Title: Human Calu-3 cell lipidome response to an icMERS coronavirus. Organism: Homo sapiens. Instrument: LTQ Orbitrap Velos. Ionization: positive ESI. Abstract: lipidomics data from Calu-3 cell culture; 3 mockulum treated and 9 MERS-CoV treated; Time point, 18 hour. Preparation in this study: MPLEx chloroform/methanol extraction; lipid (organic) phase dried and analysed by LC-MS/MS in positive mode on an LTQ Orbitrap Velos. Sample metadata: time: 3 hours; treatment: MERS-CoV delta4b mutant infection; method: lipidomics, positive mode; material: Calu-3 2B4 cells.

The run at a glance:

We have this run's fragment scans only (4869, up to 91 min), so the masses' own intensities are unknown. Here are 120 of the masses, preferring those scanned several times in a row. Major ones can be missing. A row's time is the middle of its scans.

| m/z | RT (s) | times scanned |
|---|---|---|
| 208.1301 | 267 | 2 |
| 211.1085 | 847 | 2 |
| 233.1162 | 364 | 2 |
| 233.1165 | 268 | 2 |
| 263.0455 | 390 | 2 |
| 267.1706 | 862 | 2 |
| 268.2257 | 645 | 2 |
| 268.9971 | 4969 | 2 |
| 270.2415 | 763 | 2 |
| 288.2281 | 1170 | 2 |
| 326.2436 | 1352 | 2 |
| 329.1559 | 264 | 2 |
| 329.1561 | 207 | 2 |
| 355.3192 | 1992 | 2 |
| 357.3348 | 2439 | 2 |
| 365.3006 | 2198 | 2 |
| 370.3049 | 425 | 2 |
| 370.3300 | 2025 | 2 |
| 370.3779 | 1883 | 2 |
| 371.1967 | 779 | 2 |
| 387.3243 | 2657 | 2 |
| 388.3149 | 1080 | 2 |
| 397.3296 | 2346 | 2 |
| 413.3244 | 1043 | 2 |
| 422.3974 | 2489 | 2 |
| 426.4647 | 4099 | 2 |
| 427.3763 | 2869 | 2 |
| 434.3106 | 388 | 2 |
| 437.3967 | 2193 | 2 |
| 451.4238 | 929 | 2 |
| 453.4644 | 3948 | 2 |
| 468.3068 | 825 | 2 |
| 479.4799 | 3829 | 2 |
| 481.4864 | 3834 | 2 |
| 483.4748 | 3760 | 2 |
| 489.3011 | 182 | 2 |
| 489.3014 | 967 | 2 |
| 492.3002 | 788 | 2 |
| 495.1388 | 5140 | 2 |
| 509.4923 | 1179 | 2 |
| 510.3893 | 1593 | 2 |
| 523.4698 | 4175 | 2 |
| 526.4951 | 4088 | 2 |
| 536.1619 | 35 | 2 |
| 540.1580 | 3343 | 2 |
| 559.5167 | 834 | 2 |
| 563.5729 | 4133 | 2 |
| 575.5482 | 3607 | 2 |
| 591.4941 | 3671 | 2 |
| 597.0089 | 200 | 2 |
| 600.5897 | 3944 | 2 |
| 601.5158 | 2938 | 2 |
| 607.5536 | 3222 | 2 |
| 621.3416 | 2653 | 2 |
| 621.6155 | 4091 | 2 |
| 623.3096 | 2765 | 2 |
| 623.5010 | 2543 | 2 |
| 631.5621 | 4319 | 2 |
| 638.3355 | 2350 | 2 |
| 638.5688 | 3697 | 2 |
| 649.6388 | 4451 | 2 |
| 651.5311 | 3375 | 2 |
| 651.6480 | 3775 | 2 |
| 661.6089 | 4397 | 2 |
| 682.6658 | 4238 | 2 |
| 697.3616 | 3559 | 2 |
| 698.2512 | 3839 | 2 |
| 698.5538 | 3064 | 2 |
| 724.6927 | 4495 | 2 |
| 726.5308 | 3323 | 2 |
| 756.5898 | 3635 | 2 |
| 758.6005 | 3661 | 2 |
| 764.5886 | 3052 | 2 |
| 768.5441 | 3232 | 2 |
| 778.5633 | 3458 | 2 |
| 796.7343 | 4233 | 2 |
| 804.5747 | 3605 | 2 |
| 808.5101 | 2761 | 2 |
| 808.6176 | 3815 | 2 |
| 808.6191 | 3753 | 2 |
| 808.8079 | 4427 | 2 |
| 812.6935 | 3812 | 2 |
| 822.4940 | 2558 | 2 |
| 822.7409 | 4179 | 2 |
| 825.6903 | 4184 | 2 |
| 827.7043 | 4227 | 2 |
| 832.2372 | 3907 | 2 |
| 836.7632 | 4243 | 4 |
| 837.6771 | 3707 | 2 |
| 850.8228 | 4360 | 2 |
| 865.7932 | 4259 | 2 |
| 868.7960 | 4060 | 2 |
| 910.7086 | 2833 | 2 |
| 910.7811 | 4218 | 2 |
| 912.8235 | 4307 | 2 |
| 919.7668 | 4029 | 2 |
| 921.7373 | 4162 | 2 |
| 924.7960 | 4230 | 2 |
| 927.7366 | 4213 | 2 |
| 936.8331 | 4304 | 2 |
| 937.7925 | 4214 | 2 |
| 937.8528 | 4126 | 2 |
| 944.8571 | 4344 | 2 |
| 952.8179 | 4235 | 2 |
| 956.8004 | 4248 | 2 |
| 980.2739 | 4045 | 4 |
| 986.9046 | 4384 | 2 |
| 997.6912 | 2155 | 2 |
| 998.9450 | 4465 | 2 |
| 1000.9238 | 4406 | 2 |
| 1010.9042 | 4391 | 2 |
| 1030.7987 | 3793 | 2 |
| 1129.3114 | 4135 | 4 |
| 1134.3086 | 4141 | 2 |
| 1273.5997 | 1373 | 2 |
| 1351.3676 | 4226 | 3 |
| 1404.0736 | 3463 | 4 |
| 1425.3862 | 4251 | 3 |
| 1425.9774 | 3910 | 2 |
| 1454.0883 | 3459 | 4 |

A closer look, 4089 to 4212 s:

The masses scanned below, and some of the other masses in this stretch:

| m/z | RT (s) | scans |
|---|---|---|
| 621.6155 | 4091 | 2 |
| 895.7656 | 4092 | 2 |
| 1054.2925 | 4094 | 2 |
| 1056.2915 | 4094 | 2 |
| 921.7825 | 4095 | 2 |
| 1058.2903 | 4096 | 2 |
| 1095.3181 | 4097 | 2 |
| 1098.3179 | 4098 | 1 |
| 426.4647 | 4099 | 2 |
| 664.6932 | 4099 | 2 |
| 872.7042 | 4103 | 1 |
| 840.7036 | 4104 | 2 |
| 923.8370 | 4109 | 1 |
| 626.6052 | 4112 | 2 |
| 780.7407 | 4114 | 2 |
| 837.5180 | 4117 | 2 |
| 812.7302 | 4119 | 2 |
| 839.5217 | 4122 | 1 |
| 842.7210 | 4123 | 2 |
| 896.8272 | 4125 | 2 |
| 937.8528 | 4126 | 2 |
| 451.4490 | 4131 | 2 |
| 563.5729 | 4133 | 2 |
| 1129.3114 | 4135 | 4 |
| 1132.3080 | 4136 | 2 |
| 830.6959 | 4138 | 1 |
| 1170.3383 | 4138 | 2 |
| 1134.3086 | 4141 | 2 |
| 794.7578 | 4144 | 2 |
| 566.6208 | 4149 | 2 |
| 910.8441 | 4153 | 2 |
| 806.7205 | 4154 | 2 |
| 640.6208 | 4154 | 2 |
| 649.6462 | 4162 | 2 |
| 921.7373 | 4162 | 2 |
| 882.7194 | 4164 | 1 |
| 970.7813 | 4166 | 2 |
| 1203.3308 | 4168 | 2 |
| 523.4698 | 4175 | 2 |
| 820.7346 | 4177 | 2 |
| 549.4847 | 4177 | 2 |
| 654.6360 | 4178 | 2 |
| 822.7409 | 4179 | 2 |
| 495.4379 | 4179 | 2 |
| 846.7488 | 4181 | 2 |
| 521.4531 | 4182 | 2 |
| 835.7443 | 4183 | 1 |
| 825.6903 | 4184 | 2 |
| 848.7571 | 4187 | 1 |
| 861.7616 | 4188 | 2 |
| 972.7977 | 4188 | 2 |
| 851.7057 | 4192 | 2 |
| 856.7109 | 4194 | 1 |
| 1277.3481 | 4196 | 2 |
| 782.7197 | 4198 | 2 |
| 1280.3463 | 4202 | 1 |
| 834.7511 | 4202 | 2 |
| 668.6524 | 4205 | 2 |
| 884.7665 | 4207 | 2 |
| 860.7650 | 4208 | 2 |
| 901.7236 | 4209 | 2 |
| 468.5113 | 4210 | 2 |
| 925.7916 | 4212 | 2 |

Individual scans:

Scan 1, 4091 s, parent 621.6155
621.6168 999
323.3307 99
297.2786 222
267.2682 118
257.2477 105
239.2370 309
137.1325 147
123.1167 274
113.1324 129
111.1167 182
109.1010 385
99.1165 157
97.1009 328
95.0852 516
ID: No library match. Formula candidates: C41H81O3+ 0.83. The first would be C41H80O3 as [M+H]+. Under C41H81O3+: fragment formulas: 323.3307 C22H43O+, 297.2786 C19H37O2+, 267.2682 C18H35O+, 257.2477 C16H33O2+, 239.2370 C16H31O+, 137.1325 C10H17+, 123.1167 C9H15+, 113.1324 C8H17+, 111.1167 C8H15+, 109.1010 C8H13+, 99.1165 C7H15+, 97.1009 C7H13+, 95.0852 C7H11+.

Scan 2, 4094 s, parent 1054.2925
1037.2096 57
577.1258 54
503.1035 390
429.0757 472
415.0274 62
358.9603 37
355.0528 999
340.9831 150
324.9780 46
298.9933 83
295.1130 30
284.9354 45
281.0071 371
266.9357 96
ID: Reads as siloxane background ion. A better scan would help confirm this.

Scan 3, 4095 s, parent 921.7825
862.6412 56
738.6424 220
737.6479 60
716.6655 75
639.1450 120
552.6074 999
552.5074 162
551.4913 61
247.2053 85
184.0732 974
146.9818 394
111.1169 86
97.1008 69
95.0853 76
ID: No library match. No confident formula. By mass alone: 111.1169 C8H15+, 97.1008 C7H13+, 95.0853 C7H11+.

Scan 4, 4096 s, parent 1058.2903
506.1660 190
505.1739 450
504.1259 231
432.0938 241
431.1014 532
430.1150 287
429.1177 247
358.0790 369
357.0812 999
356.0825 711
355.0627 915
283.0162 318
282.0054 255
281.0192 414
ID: Reads as siloxane background ion. A better scan would help confirm this.

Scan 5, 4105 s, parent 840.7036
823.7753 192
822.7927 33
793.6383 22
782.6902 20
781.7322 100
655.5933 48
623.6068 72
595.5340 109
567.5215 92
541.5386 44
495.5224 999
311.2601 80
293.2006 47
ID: Ion formula probably C53H94NO6+. A better scan would help confirm this.

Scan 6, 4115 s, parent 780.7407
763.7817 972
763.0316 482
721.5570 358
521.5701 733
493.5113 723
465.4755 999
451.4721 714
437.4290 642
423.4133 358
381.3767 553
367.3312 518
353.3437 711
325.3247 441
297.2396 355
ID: Ion formula probably C49H98NO5+.

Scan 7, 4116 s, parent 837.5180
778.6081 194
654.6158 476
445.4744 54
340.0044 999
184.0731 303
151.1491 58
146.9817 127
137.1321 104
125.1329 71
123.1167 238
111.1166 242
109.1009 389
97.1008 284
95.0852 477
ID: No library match. No confident formula. By mass alone: 137.1321 C10H17+, 125.1329 C9H17+, 123.1167 C9H15+, 111.1166 C8H15+, 109.1009 C8H13+, 97.1008 C7H13+, 95.0852 C7H11+.

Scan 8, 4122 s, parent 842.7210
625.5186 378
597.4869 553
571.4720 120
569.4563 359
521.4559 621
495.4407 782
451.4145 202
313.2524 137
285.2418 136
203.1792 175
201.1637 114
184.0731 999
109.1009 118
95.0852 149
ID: [M+NH4]+ of TG 50:5, C53H92O6 (rule-based lipid annotation).
Assigned peaks:
  95.0852 = C7H11+
  109.1009 = C8H13+
  201.1637 = C15H21+
  203.1792 = C15H23+
  285.2418 = C17H33O3+
  313.2524 = C22H33O+
  451.4145 = C29H55O3+
  495.4407 = C31H59O4+
  521.4559 = C33H61O4+
  569.4563 = C37H61O4+
  571.4720 = C37H63O4+
  597.4869 = C39H65O4+
  625.5186 = C41H69O4+

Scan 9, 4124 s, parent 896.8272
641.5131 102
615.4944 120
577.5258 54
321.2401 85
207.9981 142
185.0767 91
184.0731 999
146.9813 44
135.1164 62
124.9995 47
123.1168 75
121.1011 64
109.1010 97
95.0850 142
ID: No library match. No confident formula. By mass alone: 135.1164 C10H15+, 123.1168 C9H15+, 121.1011 C9H13+, 109.1010 C8H13+, 95.0850 C7H11+.

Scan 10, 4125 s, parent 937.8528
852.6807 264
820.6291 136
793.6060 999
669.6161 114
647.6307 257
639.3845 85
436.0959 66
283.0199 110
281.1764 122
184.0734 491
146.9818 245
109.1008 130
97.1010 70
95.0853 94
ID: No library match. No confident formula. By mass alone: 109.1008 C8H13+, 97.1010 C7H13+, 95.0853 C7H11+.

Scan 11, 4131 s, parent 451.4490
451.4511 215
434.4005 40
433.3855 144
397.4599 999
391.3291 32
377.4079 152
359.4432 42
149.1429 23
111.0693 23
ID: Ion formula probably C30H59O2+. A better scan would help confirm this. Some main peaks are unassigned, so the spectrum may be mixed.

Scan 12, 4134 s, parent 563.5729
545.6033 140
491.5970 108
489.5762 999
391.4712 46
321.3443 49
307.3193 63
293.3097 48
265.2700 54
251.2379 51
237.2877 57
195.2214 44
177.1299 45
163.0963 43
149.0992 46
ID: Ion formula probably C38H75O2+. A better scan would help confirm this.

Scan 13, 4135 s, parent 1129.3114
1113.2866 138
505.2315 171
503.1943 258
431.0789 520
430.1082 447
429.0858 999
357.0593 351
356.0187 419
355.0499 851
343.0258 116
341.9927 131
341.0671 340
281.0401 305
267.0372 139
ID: Reads as siloxane background ion. A better scan would help confirm this.

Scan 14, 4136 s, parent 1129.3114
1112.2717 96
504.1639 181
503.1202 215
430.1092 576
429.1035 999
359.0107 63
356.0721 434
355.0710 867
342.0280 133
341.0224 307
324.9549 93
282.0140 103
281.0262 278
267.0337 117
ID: Reads as siloxane background ion. A better scan would help confirm this.

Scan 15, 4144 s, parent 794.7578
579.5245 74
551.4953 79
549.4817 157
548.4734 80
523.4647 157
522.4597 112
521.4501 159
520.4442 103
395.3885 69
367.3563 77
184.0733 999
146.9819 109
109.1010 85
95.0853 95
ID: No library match. No confident formula. By mass alone: 109.1010 C8H13+, 95.0853 C7H11+.

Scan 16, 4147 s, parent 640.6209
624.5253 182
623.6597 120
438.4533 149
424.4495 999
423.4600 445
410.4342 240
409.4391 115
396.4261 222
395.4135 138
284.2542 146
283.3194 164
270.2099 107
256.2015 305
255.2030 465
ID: A weak lead: Cer 40:0;O3, C40H81NO4, [M+H]+.

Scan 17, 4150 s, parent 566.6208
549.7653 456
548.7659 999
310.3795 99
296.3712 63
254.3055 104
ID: Ion formula C38H80NO+; adduct and structure open. A better scan would help confirm this.

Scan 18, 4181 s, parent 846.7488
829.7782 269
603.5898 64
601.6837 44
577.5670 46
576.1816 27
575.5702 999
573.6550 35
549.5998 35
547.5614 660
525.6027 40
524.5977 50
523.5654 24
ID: Ion formula probably C53H100NO6+. A better scan would help confirm this. Some main peaks are unassigned, so the spectrum may be mixed.

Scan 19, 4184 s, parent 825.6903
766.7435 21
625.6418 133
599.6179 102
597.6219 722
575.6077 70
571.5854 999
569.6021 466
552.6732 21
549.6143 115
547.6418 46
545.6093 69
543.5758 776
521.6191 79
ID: Ion formula C51H94NaO6+; adduct and structure open. A better scan would help confirm this.

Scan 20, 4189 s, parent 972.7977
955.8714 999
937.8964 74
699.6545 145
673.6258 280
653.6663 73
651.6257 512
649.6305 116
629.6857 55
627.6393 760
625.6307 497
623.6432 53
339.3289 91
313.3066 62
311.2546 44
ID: Ion formula probably C63H106NO6+.

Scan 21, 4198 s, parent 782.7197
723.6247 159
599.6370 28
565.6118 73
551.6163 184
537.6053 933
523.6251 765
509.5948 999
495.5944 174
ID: Ion formula probably C48H96NO6+.

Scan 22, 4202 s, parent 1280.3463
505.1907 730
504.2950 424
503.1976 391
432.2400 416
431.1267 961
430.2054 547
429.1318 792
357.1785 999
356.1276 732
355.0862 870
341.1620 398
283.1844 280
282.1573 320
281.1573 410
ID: Reads as siloxane background ion. A better scan would help confirm this.

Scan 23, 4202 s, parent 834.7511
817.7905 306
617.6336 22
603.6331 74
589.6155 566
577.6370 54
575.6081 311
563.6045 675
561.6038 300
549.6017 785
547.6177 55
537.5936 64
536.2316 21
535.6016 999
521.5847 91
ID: Ion formula C52H100NO6+; adduct and structure open. A better scan would help confirm this.

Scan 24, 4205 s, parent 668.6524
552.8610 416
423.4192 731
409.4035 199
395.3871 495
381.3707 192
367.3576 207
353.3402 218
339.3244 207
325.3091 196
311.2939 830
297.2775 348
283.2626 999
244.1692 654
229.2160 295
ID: Ion C42H86NO4+, likely [M+NH4]+ of C42H82O4; structure open.
Assigned peaks:
  229.2160 = C14H29O2+
  283.2626 = C18H35O2+
  297.2775 = C19H37O2+
  311.2939 = C20H39O2+
  325.3091 = C21H41O2+
  339.3244 = C22H43O2+
  353.3402 = C23H45O2+
  367.3576 = C24H47O2+
  381.3707 = C25H49O2+
  395.3871 = C26H51O2+
  409.4035 = C27H53O2+
  423.4192 = C28H55O2+

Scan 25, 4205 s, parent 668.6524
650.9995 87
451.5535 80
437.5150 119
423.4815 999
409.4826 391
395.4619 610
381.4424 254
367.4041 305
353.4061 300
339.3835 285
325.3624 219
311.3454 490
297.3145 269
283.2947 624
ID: Ion formula probably C42H86NO4+.

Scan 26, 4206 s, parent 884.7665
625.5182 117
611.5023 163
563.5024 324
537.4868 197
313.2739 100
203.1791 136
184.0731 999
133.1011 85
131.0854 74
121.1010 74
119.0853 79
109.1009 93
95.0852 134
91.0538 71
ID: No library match. No confident formula. By mass alone: 133.1011 C10H13+, 131.0854 C10H11+, 121.1010 C9H13+, 119.0853 C9H11+, 109.1009 C8H13+, 95.0852 C7H11+, 91.0538 C7H7+.

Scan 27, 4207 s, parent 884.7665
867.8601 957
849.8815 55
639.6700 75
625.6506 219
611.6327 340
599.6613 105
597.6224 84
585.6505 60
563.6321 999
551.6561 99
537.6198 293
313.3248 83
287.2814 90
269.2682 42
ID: Ion formula probably C56H102NO6+. A better scan would help confirm this.

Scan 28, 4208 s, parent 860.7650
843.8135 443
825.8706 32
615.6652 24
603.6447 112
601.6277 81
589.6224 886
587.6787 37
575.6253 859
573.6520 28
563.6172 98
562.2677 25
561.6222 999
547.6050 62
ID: Ion formula C54H102NO6+; adduct and structure open. A better scan would help confirm this.

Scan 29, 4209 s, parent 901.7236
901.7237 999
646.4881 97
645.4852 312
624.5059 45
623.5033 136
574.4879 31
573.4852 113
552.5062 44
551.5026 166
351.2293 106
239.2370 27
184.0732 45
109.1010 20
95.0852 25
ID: Ion formula probably C57H98NaO6+.
Assigned peaks:
  95.0852 = C7H11+
  109.1010 = C8H13+
  239.2370 = C16H31O+
  351.2293 = C22H32NaO2+
  645.4852 = C41H66NaO4+
  901.7237 = C57H98NaO6+ precursor

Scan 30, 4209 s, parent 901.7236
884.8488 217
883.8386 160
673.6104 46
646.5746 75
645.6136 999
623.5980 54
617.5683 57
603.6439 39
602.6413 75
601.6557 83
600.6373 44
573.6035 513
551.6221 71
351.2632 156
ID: Ion formula probably C57H98NaO6+. A better scan would help confirm this.

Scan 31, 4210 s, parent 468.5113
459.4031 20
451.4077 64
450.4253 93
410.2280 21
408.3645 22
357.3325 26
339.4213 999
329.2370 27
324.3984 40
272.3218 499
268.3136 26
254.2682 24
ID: Ion formula C31H66NO+; adduct and structure open. A better scan would help confirm this. Some main peaks are unassigned, so the spectrum may be mixed.

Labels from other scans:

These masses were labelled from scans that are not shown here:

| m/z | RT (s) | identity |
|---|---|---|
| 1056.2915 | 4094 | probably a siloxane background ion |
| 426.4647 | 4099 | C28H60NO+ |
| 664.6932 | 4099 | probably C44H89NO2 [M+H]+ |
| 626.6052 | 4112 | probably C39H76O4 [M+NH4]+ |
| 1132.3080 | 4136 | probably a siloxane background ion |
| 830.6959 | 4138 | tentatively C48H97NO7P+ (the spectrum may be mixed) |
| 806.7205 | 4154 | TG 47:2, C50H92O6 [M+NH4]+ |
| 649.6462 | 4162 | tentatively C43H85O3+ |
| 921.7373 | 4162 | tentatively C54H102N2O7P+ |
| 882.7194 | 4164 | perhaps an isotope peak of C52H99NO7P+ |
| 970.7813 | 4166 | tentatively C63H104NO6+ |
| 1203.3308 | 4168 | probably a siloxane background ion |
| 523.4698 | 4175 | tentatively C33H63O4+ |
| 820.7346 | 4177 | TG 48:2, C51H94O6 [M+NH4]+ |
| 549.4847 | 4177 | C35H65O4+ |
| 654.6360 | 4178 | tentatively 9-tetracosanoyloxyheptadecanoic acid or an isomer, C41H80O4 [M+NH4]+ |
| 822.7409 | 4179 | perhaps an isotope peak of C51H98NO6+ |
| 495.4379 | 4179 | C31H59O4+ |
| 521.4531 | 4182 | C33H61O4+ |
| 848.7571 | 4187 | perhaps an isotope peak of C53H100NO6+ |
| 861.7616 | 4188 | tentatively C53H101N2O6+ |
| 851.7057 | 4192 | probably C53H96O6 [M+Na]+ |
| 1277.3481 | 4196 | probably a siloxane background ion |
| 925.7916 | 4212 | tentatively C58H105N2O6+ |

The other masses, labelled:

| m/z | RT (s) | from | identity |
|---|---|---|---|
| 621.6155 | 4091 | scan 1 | not assigned |
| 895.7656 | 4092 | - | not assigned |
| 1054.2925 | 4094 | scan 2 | probably a siloxane background ion |
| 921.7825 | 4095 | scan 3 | not assigned |
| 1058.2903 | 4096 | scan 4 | probably a siloxane background ion |
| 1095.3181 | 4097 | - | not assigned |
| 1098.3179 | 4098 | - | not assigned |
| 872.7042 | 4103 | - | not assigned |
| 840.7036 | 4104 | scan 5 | tentatively C53H94NO6+ |
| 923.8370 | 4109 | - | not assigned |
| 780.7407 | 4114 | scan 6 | tentatively C49H98NO5+ |
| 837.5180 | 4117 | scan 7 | not assigned |
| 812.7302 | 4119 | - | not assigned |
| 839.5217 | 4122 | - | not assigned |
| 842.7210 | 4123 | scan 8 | TG 50:5, C53H92O6 [M+NH4]+ |
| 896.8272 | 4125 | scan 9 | not assigned |
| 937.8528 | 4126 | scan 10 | not assigned |
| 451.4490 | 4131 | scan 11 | tentatively C30H59O2+ (the spectrum may be mixed) |
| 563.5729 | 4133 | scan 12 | tentatively C38H75O2+ |
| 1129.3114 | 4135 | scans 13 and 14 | probably a siloxane background ion |
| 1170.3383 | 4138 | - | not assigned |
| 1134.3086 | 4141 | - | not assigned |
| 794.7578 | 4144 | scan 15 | not assigned |
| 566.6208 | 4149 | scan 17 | probably C38H80NO+ |
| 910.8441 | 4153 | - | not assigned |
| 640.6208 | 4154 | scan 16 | tentatively Cer 40:0;O3, C40H81NO4 [M+H]+ |
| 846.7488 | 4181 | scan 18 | tentatively C53H100NO6+ (the spectrum may be mixed) |
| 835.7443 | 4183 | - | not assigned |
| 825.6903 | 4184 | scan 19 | probably C51H94NaO6+ |
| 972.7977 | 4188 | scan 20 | tentatively C63H106NO6+ |
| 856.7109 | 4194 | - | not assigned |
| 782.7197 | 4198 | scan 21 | tentatively C48H96NO6+ |
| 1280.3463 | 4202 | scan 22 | probably a siloxane background ion |
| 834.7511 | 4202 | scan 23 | probably C52H100NO6+ |
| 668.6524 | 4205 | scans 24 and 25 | probably C42H82O4 [M+NH4]+ |
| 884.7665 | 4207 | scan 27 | tentatively C56H102NO6+ |
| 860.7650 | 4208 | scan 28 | probably C54H102NO6+ |
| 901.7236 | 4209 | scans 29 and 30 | tentatively C57H98NaO6+ |
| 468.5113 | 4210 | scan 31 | probably C31H66NO+ (the spectrum may be mixed) |